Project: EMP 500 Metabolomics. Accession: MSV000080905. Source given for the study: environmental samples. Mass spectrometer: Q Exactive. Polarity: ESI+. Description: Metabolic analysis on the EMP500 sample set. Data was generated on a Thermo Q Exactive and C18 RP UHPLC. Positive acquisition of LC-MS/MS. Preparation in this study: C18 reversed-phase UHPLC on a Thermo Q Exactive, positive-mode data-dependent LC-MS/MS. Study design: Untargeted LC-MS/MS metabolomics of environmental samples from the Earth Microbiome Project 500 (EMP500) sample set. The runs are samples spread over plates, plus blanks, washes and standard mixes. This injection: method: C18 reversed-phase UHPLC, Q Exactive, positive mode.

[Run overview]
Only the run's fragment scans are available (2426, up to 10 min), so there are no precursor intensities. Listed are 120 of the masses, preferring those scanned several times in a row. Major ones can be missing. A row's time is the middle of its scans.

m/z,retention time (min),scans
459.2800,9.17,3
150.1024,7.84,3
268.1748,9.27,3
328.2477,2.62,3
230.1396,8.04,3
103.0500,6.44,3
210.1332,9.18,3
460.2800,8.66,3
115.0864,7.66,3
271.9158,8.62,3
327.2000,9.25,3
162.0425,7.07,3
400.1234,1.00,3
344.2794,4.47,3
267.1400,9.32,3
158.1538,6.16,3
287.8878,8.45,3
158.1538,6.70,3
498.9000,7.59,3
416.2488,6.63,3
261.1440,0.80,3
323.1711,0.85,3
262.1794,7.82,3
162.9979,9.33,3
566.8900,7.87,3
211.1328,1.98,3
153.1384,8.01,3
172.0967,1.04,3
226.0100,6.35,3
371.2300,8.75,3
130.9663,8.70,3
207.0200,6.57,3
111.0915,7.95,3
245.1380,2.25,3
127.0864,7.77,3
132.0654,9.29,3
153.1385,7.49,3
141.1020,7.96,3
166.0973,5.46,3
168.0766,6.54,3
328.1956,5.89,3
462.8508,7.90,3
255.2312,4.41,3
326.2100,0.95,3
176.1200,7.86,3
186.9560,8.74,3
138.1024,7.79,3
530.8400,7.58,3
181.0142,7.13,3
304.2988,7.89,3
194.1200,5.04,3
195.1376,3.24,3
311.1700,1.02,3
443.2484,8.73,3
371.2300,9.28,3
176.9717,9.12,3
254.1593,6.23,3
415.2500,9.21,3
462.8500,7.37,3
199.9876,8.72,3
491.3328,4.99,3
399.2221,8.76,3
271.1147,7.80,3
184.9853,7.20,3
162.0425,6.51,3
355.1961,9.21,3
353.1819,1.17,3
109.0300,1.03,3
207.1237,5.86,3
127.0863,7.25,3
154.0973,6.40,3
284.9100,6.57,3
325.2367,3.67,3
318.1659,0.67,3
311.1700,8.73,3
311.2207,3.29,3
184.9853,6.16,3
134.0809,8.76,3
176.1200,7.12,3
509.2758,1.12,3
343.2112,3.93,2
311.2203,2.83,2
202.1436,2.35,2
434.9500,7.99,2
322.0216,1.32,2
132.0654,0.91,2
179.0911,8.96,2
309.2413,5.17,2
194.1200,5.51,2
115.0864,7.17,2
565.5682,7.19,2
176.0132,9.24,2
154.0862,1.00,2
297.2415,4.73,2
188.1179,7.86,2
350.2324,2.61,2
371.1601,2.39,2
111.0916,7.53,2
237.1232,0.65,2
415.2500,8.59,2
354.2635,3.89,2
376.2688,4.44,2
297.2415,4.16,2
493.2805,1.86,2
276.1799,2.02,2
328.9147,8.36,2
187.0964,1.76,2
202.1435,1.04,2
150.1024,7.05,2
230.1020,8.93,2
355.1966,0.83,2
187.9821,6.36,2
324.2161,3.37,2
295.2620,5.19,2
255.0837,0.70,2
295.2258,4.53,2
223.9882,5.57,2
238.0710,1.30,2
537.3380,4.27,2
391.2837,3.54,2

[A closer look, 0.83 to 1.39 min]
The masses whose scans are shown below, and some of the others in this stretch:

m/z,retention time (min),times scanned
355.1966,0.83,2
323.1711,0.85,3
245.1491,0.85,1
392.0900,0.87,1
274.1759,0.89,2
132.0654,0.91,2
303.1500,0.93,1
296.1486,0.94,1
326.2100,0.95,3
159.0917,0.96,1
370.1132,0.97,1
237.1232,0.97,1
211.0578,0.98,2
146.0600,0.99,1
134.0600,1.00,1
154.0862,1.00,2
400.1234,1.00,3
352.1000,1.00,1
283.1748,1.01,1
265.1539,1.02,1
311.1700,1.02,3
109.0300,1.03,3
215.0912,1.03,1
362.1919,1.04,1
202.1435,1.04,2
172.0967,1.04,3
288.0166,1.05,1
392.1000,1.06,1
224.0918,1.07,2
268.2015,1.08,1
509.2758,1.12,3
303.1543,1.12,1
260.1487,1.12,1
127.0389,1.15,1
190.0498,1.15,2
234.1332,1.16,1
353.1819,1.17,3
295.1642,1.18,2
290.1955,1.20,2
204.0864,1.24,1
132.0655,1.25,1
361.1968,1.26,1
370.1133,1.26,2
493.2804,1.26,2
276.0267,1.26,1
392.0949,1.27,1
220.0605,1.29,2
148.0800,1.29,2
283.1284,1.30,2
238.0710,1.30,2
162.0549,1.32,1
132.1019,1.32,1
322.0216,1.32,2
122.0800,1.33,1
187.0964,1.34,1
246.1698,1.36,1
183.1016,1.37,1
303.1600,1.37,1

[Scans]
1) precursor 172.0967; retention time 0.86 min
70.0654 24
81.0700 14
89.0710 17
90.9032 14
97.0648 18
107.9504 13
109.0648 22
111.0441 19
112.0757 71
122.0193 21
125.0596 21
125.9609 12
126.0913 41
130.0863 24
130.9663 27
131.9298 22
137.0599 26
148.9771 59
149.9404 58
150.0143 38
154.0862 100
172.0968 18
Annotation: Ion formula C8H14NO3+; adduct and structure open. Confidence 0.93.
Fragment ions: 172.0968 = C8H14NO3+ precursor; 154.0862 = C8H12NO2+ (loss of H2O); 137.0599 = C8H9O2+ (loss of H2O + NH3); 130.0863 = C6H12NO2+ (loss of C2H2O); 126.0913 = C7H12NO+ (loss of CH2O2); 125.0596 = C7H9O2+ (loss of CH5NO); 112.0757 = C6H10NO+ (loss of C2H4O2); 111.0441 = C6H7O2+ (loss of C2H7NO); 109.0648 = C7H9O+ (loss of CH5NO2); 97.0648 = C6H9O+ (loss of C2H5NO2); 81.0700 = C6H9+ (loss of C2H5NO3); 70.0654 = C4H8N+ (loss of C4H6O3)

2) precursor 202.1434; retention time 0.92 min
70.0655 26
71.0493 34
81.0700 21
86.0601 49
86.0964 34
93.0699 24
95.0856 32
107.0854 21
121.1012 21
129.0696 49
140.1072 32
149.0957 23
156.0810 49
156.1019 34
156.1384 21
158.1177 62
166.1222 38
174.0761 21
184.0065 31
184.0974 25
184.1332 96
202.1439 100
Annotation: Likely formula C10H19NO3 ([M+H]+, ion C10H20NO3+). Confidence 0.82.
Fragment ions: 202.1439 = C10H20NO3+ precursor; 184.1332 = C10H18NO2+ (loss of H2O); 166.1222 = C10H16NO+ (loss of 2 H2O); 158.1177 = C8H16NO2+ (loss of C2H4O); 156.1384 = C9H18NO+ (loss of CH2O2); 156.1019 = C8H14NO2+ (loss of C2H6O); 149.0957 = C10H13O+ (loss of 2 H2O + NH3); 140.1072 = C8H14NO+ (loss of C2H6O2); 121.1012 = C9H13+; 107.0854 = C8H11+; 95.0856 = C7H11+ (loss of C3H9NO3); 93.0699 = C7H9+; 86.0964 = C5H12N+ (loss of C5H8O3); 86.0601 = C4H8NO+ (loss of C6H12O2); 81.0700 = C6H9+ (loss of C4H11NO3); 71.0493 = C4H7O+ (loss of C6H13NO2); 70.0655 = C4H8N+ (loss of C6H12O3)

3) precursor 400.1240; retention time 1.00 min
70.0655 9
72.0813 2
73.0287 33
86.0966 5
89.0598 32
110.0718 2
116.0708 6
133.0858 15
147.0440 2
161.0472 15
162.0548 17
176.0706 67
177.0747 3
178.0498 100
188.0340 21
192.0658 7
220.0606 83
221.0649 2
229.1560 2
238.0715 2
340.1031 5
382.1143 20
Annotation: Ion formula probably C17H22NO10+. Confidence 0.64.
Fragment ions: 382.1143 = C17H20NO9+ (loss of H2O); 340.1031 = C15H18NO8+ (loss of C2H4O2); 220.0606 = C11H10NO4+ (loss of C6H12O6); 192.0658 = C10H10NO3+; 188.0340 = C10H6NO3+; 178.0498 = C9H8NO3+; 176.0706 = C10H10NO2+; 162.0548 = C9H8NO2+; 161.0472 = C9H7NO2+•; 133.0858 = C6H13O3+; 116.0708 = C5H10NO2+; 89.0598 = C4H9O2+; 86.0966 = C5H12N+; 73.0287 = C3H5O2+; 70.0655 = C4H8N+

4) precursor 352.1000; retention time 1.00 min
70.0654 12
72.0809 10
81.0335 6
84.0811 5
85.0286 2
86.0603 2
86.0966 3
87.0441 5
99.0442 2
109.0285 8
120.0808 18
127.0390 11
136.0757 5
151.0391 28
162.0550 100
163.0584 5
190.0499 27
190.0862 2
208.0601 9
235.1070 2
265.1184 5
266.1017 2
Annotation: Ion formula C16H18NO8+; adduct and structure open. Confidence 0.99.
Fragment ions: 208.0601 = C10H10NO4+ (loss of C6H8O4); 190.0499 = C10H8NO3+ (loss of C6H10O5); 162.0550 = C9H8NO2+ (loss of C7H10O6); 151.0391 = C8H7O3+; 136.0757 = C8H10NO+; 127.0390 = C6H7O3+; 120.0808 = C8H10N+; 109.0285 = C6H5O2+; 87.0441 = C4H7O2+; 84.0811 = C5H10N+; 81.0335 = C5H5O+; 72.0809 = C4H10N+; 70.0654 = C4H8N+

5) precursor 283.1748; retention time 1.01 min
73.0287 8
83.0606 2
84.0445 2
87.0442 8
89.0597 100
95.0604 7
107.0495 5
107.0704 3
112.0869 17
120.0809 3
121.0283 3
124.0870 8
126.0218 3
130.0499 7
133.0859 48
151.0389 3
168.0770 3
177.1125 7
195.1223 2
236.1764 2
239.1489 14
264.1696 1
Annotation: Tentative: Hexaethylene glycol (C12H26O7, [M+H]+), OCCOCCOCCOCCOCCOCCO, or a close isomer.
Fragment ions: 239.1489 = C10H23O6+ (loss of C2H4O); 195.1223 = C8H19O5+ (loss of C4H8O2); 177.1125 = C8H17O4+ (loss of C4H10O3); 133.0859 = C6H13O3+ (loss of C6H14O4); 89.0597 = C4H9O2+ (loss of C8H18O5); 87.0442 = C4H7O2+

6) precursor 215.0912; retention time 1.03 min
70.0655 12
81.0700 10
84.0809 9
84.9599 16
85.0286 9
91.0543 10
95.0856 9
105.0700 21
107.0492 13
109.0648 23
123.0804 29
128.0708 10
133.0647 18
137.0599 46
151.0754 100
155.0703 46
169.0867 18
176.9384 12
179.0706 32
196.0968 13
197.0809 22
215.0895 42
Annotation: Ion C10H15O5+; neutral C10H14O5, RDBE 4; structure open.
Fragment ions: 215.0895 = C10H15O5+ precursor; 197.0809 = C10H13O4+ (loss of H2O); 179.0706 = C10H11O3+ (loss of 2 H2O); 169.0867 = C9H13O3+ (loss of CH2O2); 155.0703 = C8H11O3+ (loss of C2H4O2); 151.0754 = C9H11O2+ (loss of CH2O2 + H2O); 137.0599 = C8H9O2+ (loss of C2H6O3); 133.0647 = C9H9O+; 123.0804 = C8H11O+ (loss of C2H4O4); 109.0648 = C7H9O+ (loss of C3H6O4); 107.0492 = C7H7O+ (loss of C3H8O4); 105.0700 = C8H9+ (loss of C2H6O5); 95.0856 = C7H11+ (loss of C3H4O5); 91.0543 = C7H7+ (loss of C3H8O5); 85.0286 = C4H5O2+ (loss of C6H10O3); 81.0700 = C6H9+ (loss of C4H6O5)

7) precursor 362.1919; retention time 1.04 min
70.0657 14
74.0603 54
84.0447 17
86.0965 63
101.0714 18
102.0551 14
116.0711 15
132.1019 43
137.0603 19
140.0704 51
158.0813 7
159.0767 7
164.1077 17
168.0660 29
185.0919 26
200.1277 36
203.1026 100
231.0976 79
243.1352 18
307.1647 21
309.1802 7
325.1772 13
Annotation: Likely formula C15H27N3O7 ([M+H]+, ion C15H28N3O7+). Confidence 0.96.
Fragment ions: 243.1352 = C11H19N2O4+ (loss of C4H9NO3); 231.0976 = C9H15N2O5+ (loss of C6H13NO2); 203.1026 = C8H15N2O4+ (loss of C7H13NO3); 200.1277 = C10H18NO3+ (loss of C5H10N2O4); 185.0919 = C8H13N2O3+ (loss of C7H15NO4); 168.0660 = C8H10NO3+ (loss of C7H18N2O4); 164.1077 = C10H14NO+ (loss of C5H14N2O6); 159.0767 = C6H11N2O3+; 158.0813 = C7H12NO3+; 140.0704 = C7H10NO2+; 137.0603 = C8H9O2+; 132.1019 = C6H14NO2+; 116.0711 = C5H10NO2+; 102.0551 = C4H8NO2+; 101.0714 = C4H9N2O+; 86.0965 = C5H12N+; 84.0447 = C4H6NO+; 74.0603 = C3H8NO+; 70.0657 = C4H8N+

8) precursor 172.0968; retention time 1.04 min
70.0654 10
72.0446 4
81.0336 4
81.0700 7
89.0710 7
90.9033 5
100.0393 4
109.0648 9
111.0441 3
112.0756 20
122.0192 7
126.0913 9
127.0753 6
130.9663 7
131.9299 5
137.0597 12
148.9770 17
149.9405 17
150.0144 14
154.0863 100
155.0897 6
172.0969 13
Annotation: Ion formula C8H14NO3+; adduct and structure open. Confidence 1.00.
Fragment ions: 172.0969 = C8H14NO3+ precursor; 154.0863 = C8H12NO2+ (loss of H2O); 137.0597 = C8H9O2+ (loss of H2O + NH3); 127.0753 = C7H11O2+ (loss of CH3NO); 126.0913 = C7H12NO+ (loss of CH2O2); 112.0756 = C6H10NO+ (loss of C2H4O2); 109.0648 = C7H9O+ (loss of CH5NO2); 100.0393 = C4H6NO2+ (loss of C4H8O); 81.0700 = C6H9+ (loss of C2H5NO3); 81.0336 = C5H5O+ (loss of C3H9NO2); 72.0446 = C3H6NO+ (loss of C5H8O2); 70.0654 = C4H8N+ (loss of C4H6O3)

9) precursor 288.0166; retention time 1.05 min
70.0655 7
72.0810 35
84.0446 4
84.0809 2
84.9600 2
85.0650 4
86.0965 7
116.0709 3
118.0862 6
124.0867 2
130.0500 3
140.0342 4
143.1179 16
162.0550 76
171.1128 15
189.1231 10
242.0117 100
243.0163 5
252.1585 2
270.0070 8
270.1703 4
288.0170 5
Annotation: Likely formula C10H9NO7S ([M+H]+, ion C10H10NO7S+). Confidence 0.92.
Fragment ions: 288.0170 = C10H10NO7S+ precursor; 270.0070 = C10H8NO6S+ (loss of H2O); 242.0117 = C9H8NO5S+ (loss of CH2O2); 162.0550 = C9H8NO2+ (loss of CH2O5S)
Structure candidates for C10H9NO7S [M+H]+, most likely first: 0.11 O=C(O)CC1C(=O)Nc2ccc(OS(=O)(=O)O)cc21 (in silico); 0.89 not listed

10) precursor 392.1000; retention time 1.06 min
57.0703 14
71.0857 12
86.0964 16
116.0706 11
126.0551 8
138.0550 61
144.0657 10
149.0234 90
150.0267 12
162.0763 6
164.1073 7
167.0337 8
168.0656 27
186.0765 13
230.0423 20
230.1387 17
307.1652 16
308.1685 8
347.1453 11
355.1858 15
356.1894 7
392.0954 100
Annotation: Low-mass fragments fit 164.1073 C10H14NO+, 144.0657 C6H10NO3+, 126.0551 C6H8NO2+, 116.0706 C5H10NO2+, 86.0964 C5H12N+, 71.0857 C5H11+, 57.0703 C4H9+. Tentative formulas, best first: C15H22NO9S+, score 0.15. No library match.

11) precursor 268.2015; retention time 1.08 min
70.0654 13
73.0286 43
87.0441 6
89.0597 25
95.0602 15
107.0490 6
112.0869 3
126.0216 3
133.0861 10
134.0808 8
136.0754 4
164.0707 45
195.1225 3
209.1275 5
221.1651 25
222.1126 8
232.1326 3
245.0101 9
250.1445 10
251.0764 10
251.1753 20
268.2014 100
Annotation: Ion formula probably C14H26N3O2+. Confidence 0.66.
Fragment ions: 268.2014 = C14H26N3O2+ precursor; 251.1753 = C14H23N2O2+ (loss of NH3); 221.1651 = C13H21N2O+ (loss of CH5NO); 209.1275 = C11H17N2O2+ (loss of C3H9N); 136.0754 = C8H10NO+ (loss of C6H16N2O); 112.0869 = C5H10N3+ (loss of C9H16O2); 107.0490 = C7H7O+ (loss of C7H19N3O); 95.0602 = C5H7N2+ (loss of C9H19NO2); 87.0441 = C4H7O2+ (loss of C10H19N3); 73.0286 = C3H5O2+ (loss of C11H21N3); 70.0654 = C4H8N+ (loss of C10H18N2O2)

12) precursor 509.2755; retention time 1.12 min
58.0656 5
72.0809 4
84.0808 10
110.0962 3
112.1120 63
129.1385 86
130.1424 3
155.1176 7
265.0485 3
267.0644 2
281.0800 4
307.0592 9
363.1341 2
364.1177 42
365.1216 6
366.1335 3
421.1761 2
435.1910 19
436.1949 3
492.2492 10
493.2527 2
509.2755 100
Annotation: Likely formula C28H36N4O5 ([M+H]+, ion C28H37N4O5+). Confidence 0.98.
Fragment ions: 509.2755 = C28H37N4O5+ precursor; 492.2492 = C28H34N3O5+ (loss of NH3); 435.1910 = C25H27N2O5+ (loss of C3H10N2); 364.1177 = C21H18NO5+ (loss of C7H19N3); 307.0592 = C18H11O5+; 281.0800 = C17H13O4+; 155.1176 = C8H15N2O+; 129.1385 = C7H17N2+; 112.1120 = C7H14N+; 84.0808 = C5H10N+; 72.0809 = C4H10N+; 58.0656 = C3H8N+

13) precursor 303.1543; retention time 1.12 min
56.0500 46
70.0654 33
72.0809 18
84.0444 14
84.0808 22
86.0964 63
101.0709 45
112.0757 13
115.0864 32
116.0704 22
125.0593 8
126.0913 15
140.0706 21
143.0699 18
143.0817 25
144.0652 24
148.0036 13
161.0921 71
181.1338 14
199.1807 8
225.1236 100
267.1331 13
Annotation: Ion formula probably C13H23N2O6+. Confidence 0.55.
Fragment ions: 267.1331 = C13H19N2O4+ (loss of 2 H2O); 225.1236 = C11H17N2O3+ (loss of C2H6O3); 181.1338 = C10H17N2O+ (loss of C3H6O5); 161.0921 = C6H13N2O3+ (loss of C7H10O3); 144.0652 = C6H10NO3+ (loss of C7H13NO3); 143.0817 = C6H11N2O2+ (loss of C7H12O4); 143.0699 = C7H11O3+ (loss of C6H12N2O3); 140.0706 = C7H10NO2+ (loss of C6H13NO4); 126.0913 = C7H12NO+ (loss of C6H11NO5); 125.0593 = C7H9O2+ (loss of C6H14N2O4); 116.0704 = C5H10NO2+ (loss of C8H13NO4); 115.0864 = C5H11N2O+ (loss of C8H12O5); 112.0757 = C6H10NO+ (loss of C7H13NO5); 101.0709 = C4H9N2O+; 86.0964 = C5H12N+; 84.0808 = C5H10N+; 84.0444 = C4H6NO+; 72.0809 = C4H10N+; 70.0654 = C4H8N+; 56.0500 = C3H6N+

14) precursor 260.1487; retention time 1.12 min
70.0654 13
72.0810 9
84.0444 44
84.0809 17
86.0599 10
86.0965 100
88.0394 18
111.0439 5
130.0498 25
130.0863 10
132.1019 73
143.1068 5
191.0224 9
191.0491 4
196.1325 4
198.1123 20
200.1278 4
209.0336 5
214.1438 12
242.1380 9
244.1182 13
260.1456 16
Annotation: Likely formula C12H21NO5 ([M+H]+, ion C12H22NO5+). Confidence 0.92. Likely class: Carboxylic acids and derivatives.
Fragment ions: 244.1182 = C11H18NO5+ (loss of CH4); 242.1380 = C12H20NO4+ (loss of H2O); 214.1438 = C11H20NO3+ (loss of CH2O2); 200.1278 = C10H18NO3+ (loss of C2H4O2); 198.1123 = C10H16NO3+ (loss of C2H6O2); 196.1325 = C11H18NO2+ (loss of CH2O2 + H2O); 143.1068 = C8H15O2+ (loss of C4H7NO3); 132.1019 = C6H14NO2+ (loss of C6H8O3); 130.0863 = C6H12NO2+ (loss of C6H10O3); 130.0498 = C5H8NO3+ (loss of C7H14O2); 111.0439 = C6H7O2+ (loss of C6H15NO3); 88.0394 = C3H6NO2+ (loss of C9H16O3); 86.0965 = C5H12N+ (loss of C7H10O5); 86.0599 = C4H8NO+ (loss of C8H14O4); 84.0809 = C5H10N+ (loss of C7H12O5); 84.0444 = C4H6NO+ (loss of C8H16O4); 72.0810 = C4H10N+ (loss of C8H12O5); 70.0654 = C4H8N+ (loss of C8H14O5)

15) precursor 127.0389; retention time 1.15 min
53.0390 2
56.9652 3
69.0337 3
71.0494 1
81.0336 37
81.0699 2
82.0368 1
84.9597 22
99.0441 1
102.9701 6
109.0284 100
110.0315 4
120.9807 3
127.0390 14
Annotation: Ion formula C6H7O3+; adduct and structure open. Confidence 1.00.
Fragment ions: 127.0390 = C6H7O3+ precursor; 109.0284 = C6H5O2+ (loss of H2O); 81.0336 = C5H5O+ (loss of CH2O2)

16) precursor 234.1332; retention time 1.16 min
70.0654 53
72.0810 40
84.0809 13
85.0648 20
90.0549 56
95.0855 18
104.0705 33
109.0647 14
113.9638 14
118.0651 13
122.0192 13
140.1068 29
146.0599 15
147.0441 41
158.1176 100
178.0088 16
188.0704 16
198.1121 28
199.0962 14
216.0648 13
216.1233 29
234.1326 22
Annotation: Likely formula C10H19NO5 ([M+H]+, ion C10H20NO5+). Confidence 1.00.
Fragment ions: 234.1326 = C10H20NO5+ precursor; 216.1233 = C10H18NO4+ (loss of H2O); 199.0962 = C10H15O4+ (loss of H2O + NH3); 198.1121 = C10H16NO3+ (loss of 2 H2O); 158.1176 = C8H16NO2+ (loss of C2H4O3); 146.0599 = C9H8NO+; 140.1068 = C8H14NO+ (loss of C2H6O4); 118.0651 = C8H8N+; 109.0647 = C7H9O+; 104.0705 = C4H10NO2+ (loss of C6H10O3); 95.0855 = C7H11+ (loss of C3H9NO5); 90.0549 = C3H8NO2+ (loss of C7H12O3); 85.0648 = C5H9O+ (loss of C5H11NO4); 84.0809 = C5H10N+ (loss of C5H10O5); 72.0810 = C4H10N+ (loss of C6H10O5); 70.0654 = C4H8N+ (loss of C6H12O5)
Structure candidates for C10H19NO5 [M+H]+, most likely first: 0.20 Hopantenic acid, CC(C)(CO)C(O)C(=O)NCCCC(=O)O; 0.11 CC(O)C(C)(C)C(O)C(=O)NCCC(=O)O; 0.69 not listed

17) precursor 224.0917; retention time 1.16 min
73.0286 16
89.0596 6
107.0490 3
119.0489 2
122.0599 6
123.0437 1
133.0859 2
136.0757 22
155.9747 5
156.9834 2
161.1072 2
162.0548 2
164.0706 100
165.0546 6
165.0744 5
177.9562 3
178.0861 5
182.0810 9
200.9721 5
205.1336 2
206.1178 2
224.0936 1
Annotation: Ion formula C11H14NO4+; adduct and structure open. Confidence 1.00.
Fragment ions: 224.0936 = C11H14NO4+ precursor; 182.0810 = C9H12NO3+ (loss of C2H2O); 178.0861 = C10H12NO2+ (loss of CH2O2); 165.0546 = C9H9O3+ (loss of C2H5NO); 164.0706 = C9H10NO2+ (loss of C2H4O2); 136.0757 = C8H10NO+ (loss of C3H4O3); 122.0599 = C7H8NO+ (loss of C4H6O3); 89.0596 = C4H9O2+ (loss of C7H5NO2); 73.0286 = C3H5O2+ (loss of C8H9NO2)

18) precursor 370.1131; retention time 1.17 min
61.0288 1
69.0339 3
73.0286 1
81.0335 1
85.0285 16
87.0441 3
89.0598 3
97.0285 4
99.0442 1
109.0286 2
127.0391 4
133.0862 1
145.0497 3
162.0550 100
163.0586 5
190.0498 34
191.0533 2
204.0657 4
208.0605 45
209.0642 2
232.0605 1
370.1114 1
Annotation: Likely formula C16H19NO9 ([M+H]+, ion C16H20NO9+). Confidence 1.00. Likely class: Indoles and derivatives.
Fragment ions: 370.1114 = C16H20NO9+ precursor; 208.0605 = C10H10NO4+ (loss of C6H10O5); 204.0657 = C11H10NO3+ (loss of C5H10O6); 190.0498 = C10H8NO3+ (loss of C6H12O6); 162.0550 = C9H8NO2+; 127.0391 = C6H7O3+; 97.0285 = C5H5O2+; 85.0285 = C4H5O2+
Structure candidates for C16H19NO9 [M+H]+, most likely first: 0.15 7-hydroxy-2-oxindole-3-acetic acid beta-glucoside, O=C(O)CC1C(=O)Nc2c(OC3OC(CO)C(O)C(O)C3O)cccc21; 0.85 not listed

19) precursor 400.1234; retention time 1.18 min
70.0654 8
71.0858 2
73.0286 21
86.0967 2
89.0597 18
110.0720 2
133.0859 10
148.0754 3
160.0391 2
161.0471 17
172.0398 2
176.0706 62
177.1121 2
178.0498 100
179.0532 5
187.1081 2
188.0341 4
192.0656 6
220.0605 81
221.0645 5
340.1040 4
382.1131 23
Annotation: Ion formula probably C17H22NO10+. Confidence 0.64.
Fragment ions: 382.1131 = C17H20NO9+ (loss of H2O); 220.0605 = C11H10NO4+ (loss of C6H12O6); 192.0656 = C10H10NO3+; 188.0341 = C10H6NO3+; 178.0498 = C9H8NO3+; 176.0706 = C10H10NO2+; 161.0471 = C9H7NO2+•; 133.0859 = C6H13O3+; 89.0597 = C4H9O2+; 73.0286 = C3H5O2+; 70.0654 = C4H8N+

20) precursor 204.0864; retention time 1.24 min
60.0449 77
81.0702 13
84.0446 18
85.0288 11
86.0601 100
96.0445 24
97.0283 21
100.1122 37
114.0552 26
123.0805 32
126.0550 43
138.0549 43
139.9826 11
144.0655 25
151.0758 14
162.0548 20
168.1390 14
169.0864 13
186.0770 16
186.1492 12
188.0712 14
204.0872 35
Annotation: Ion formula C8H14NO5+; adduct and structure open. Confidence 1.00.
Fragment ions: 204.0872 = C8H14NO5+ precursor; 186.0770 = C8H12NO4+ (loss of H2O); 144.0655 = C6H10NO3+ (loss of C2H4O2); 138.0549 = C7H8NO2+; 126.0550 = C6H8NO2+ (loss of C2H6O3); 114.0552 = C5H8NO2+ (loss of C3H6O3); 97.0283 = C5H5O2+ (loss of C3H9NO3); 96.0445 = C5H6NO+ (loss of C3H8O4); 86.0601 = C4H8NO+ (loss of C4H6O4); 85.0288 = C4H5O2+ (loss of C4H9NO3); 84.0446 = C4H6NO+ (loss of C4H8O4); 81.0702 = C6H9+ (loss of C2H5NO5); 60.0449 = C2H6NO+ (loss of C6H8O4)

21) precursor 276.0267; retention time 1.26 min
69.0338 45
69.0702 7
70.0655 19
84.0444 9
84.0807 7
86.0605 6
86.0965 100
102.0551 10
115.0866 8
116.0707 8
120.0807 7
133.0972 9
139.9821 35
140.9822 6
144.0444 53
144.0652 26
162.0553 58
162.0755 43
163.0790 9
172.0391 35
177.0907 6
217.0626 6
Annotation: Likely formula C11H11NO5 ([M+K]+, ion C11H11KNO5+). This ion alone may not settle the call. Confidence 0.87.
Fragment ions: 172.0391 = C10H6NO2+; 162.0553 = C9H8NO2+ (loss of C2H3KO3); 144.0444 = C9H6NO+ (loss of C2H5KO4); 120.0807 = C8H10N+ (loss of C3HKO5); 102.0551 = C4H8NO2+ (loss of C7H3KO3); 86.0605 = C4H8NO+ (loss of C7H3KO4); 84.0444 = C4H6NO+ (loss of C7H5KO4); 70.0655 = C4H8N+; 69.0702 = C5H9+; 69.0338 = C4H5O+

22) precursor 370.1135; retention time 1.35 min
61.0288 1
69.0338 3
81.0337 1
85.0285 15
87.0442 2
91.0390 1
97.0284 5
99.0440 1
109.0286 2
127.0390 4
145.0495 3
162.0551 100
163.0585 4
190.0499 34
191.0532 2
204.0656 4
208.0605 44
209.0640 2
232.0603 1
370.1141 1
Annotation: Likely formula C16H19NO9 ([M+H]+, ion C16H20NO9+). Confidence 1.00. Likely class: Indoles and derivatives.
Fragment ions: 370.1141 = C16H20NO9+ precursor; 208.0605 = C10H10NO4+ (loss of C6H10O5); 190.0499 = C10H8NO3+ (loss of C6H12O6); 162.0551 = C9H8NO2+; 127.0390 = C6H7O3+; 97.0284 = C5H5O2+; 85.0285 = C4H5O2+
Structure candidates for C16H19NO9 [M+H]+, most likely first: 0.15 7-hydroxy-2-oxindole-3-acetic acid beta-glucoside, O=C(O)CC1C(=O)Nc2c(OC3OC(CO)C(O)C(O)C3O)cccc21; 0.85 not listed

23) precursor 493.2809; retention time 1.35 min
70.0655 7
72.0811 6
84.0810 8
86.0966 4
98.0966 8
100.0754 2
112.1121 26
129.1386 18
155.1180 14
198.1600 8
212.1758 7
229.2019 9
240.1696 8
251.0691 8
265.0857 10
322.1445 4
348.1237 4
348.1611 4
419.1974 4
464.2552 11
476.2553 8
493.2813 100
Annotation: [M+H]+ of C28H36N4O4; a weak lead is O=C1C2c3cc(ccc3OC2c2ccc(O)cc2)C2CC(O)=NCCCN1CCCCNCCCN2 or something close to it. Confidence 0.52. Likely class: 2-arylbenzofuran flavonoids.
Fragment ions: 493.2813 = C28H37N4O4+ precursor; 476.2553 = C28H34N3O4+ (loss of NH3); 464.2552 = C27H34N3O4+ (loss of CH3N); 419.1974 = C25H27N2O4+ (loss of C3H10N2); 348.1611 = C22H22NO3+ (loss of C6H15N3O); 348.1237 = C21H18NO4+ (loss of C7H19N3); 322.1445 = C20H20NO3+ (loss of C8H17N3O); 265.0857 = C17H13O3+; 251.0691 = C16H11O3+; 240.1696 = C12H22N3O2+; 229.2019 = C11H25N4O+; 212.1758 = C11H22N3O+; 198.1600 = C10H20N3O+; 155.1180 = C8H15N2O+; 129.1386 = C7H17N2+; 112.1121 = C7H14N+; 100.0754 = C5H10NO+; 98.0966 = C6H12N+; 86.0966 = C5H12N+; 84.0810 = C5H10N+; 72.0811 = C4H10N+; 70.0655 = C4H8N+
Structure candidates for C28H36N4O4 [M+H]+, most likely first: 0.42 O=C1C2c3cc(ccc3OC2c2ccc(O)cc2)C2CC(O)=NCCCN1CCCCNCCCN2; 0.13 O=C1CC2NCCCNCCCCN(CCCN1)C(=O)C1c3c(cccc32)OC1c1ccc(O)cc1; 0.06 O=C1CC2NCCCNCCCCN(CCCN1)C(=O)C=Cc1ccc(O)c(c1)Oc1ccc2cc1; 0.39 not listed

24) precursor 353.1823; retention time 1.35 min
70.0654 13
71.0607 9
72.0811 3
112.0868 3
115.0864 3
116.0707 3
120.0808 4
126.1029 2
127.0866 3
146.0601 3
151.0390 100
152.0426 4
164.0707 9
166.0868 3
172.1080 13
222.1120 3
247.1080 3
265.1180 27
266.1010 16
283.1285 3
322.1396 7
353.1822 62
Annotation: Ion formula probably C16H25N4O5+. Confidence 0.53.
Fragment ions: 353.1822 = C16H25N4O5+ precursor; 322.1396 = C15H20N3O5+ (loss of CH5N); 265.1180 = C13H17N2O4+ (loss of C3H8N2O); 172.1080 = C7H14N3O2+ (loss of C9H11NO3); 164.0707 = C9H10NO2+ (loss of C7H15N3O3); 151.0390 = C8H7O3+; 71.0607 = C3H7N2+; 70.0654 = C4H8N+

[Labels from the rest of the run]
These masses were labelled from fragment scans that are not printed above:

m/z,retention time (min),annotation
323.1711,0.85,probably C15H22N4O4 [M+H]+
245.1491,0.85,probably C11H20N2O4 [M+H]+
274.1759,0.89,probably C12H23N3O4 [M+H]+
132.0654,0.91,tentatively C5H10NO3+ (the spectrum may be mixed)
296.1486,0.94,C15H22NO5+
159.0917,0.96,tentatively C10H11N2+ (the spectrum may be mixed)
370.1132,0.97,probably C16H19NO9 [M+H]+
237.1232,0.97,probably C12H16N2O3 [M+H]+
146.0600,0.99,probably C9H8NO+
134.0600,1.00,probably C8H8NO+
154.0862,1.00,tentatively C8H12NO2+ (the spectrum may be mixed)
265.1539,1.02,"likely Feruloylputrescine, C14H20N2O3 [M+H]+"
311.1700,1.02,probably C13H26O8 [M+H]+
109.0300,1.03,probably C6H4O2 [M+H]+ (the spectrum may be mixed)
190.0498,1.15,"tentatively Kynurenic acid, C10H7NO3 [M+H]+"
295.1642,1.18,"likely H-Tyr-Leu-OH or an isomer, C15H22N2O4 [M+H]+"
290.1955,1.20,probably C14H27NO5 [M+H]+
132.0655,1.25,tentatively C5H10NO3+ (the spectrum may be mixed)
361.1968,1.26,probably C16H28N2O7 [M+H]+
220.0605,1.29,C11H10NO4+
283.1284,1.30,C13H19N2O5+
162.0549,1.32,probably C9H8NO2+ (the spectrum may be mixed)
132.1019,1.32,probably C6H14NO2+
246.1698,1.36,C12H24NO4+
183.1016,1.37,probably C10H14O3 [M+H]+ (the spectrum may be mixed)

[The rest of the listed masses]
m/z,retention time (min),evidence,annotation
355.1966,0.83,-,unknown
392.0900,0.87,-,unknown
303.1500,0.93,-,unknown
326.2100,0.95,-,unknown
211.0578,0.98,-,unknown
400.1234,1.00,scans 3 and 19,tentatively C17H22NO10+
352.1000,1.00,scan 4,C16H18NO8+
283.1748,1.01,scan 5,"tentatively Hexaethylene glycol or an isomer, C12H26O7 [M+H]+, usually a lab contaminant"
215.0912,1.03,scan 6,C10H15O5+
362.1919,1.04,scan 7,probably C15H27N3O7 [M+H]+
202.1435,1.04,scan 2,probably C10H19NO3 [M+H]+
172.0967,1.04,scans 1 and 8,C8H14NO3+
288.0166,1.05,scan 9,probably C10H9NO7S [M+H]+
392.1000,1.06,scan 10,unknown
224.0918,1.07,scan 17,C11H14NO4+
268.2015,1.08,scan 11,tentatively C14H26N3O2+
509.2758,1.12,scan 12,probably C28H36N4O5 [M+H]+
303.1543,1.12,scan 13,tentatively C13H23N2O6+
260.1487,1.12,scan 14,probably C12H21NO5 [M+H]+
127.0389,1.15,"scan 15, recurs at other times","C6H7O3+ (perhaps background, or a peak's tail)"
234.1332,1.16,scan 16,probably C10H19NO5 [M+H]+
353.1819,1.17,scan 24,tentatively C16H25N4O5+
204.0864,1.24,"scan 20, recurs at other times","C8H14NO5+ (perhaps background, or a peak's tail)"
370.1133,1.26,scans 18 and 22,probably C16H19NO9 [M+H]+
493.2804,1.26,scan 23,"tentatively O=C1C2c3cc(ccc3OC2c2ccc(O)cc2)C2CC(O)=NCCCN1CCCCNCCCN2 or an isomer, C28H36N4O4 [M+H]+"
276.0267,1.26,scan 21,probably C11H11NO5 [M+K]+
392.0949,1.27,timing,probably [M+Na]+ of the molecule that gives 370.1133 (C16H19NO9)
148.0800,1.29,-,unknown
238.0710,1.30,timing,probably [M+H]+ of the molecule that gives 276.0267 (C11H11NO5)
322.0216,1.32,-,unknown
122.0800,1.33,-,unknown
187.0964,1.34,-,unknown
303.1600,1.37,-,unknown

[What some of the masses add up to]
- At 1.26 min, 2 masses probably come from one molecule, C16H19NO9: 370.1133 [M+H]+ and 392.0949 [M+Na]+.
- At 1.26 min, 2 masses probably come from one molecule, C11H11NO5: 276.0267 [M+K]+ and 238.0710 [M+H]+.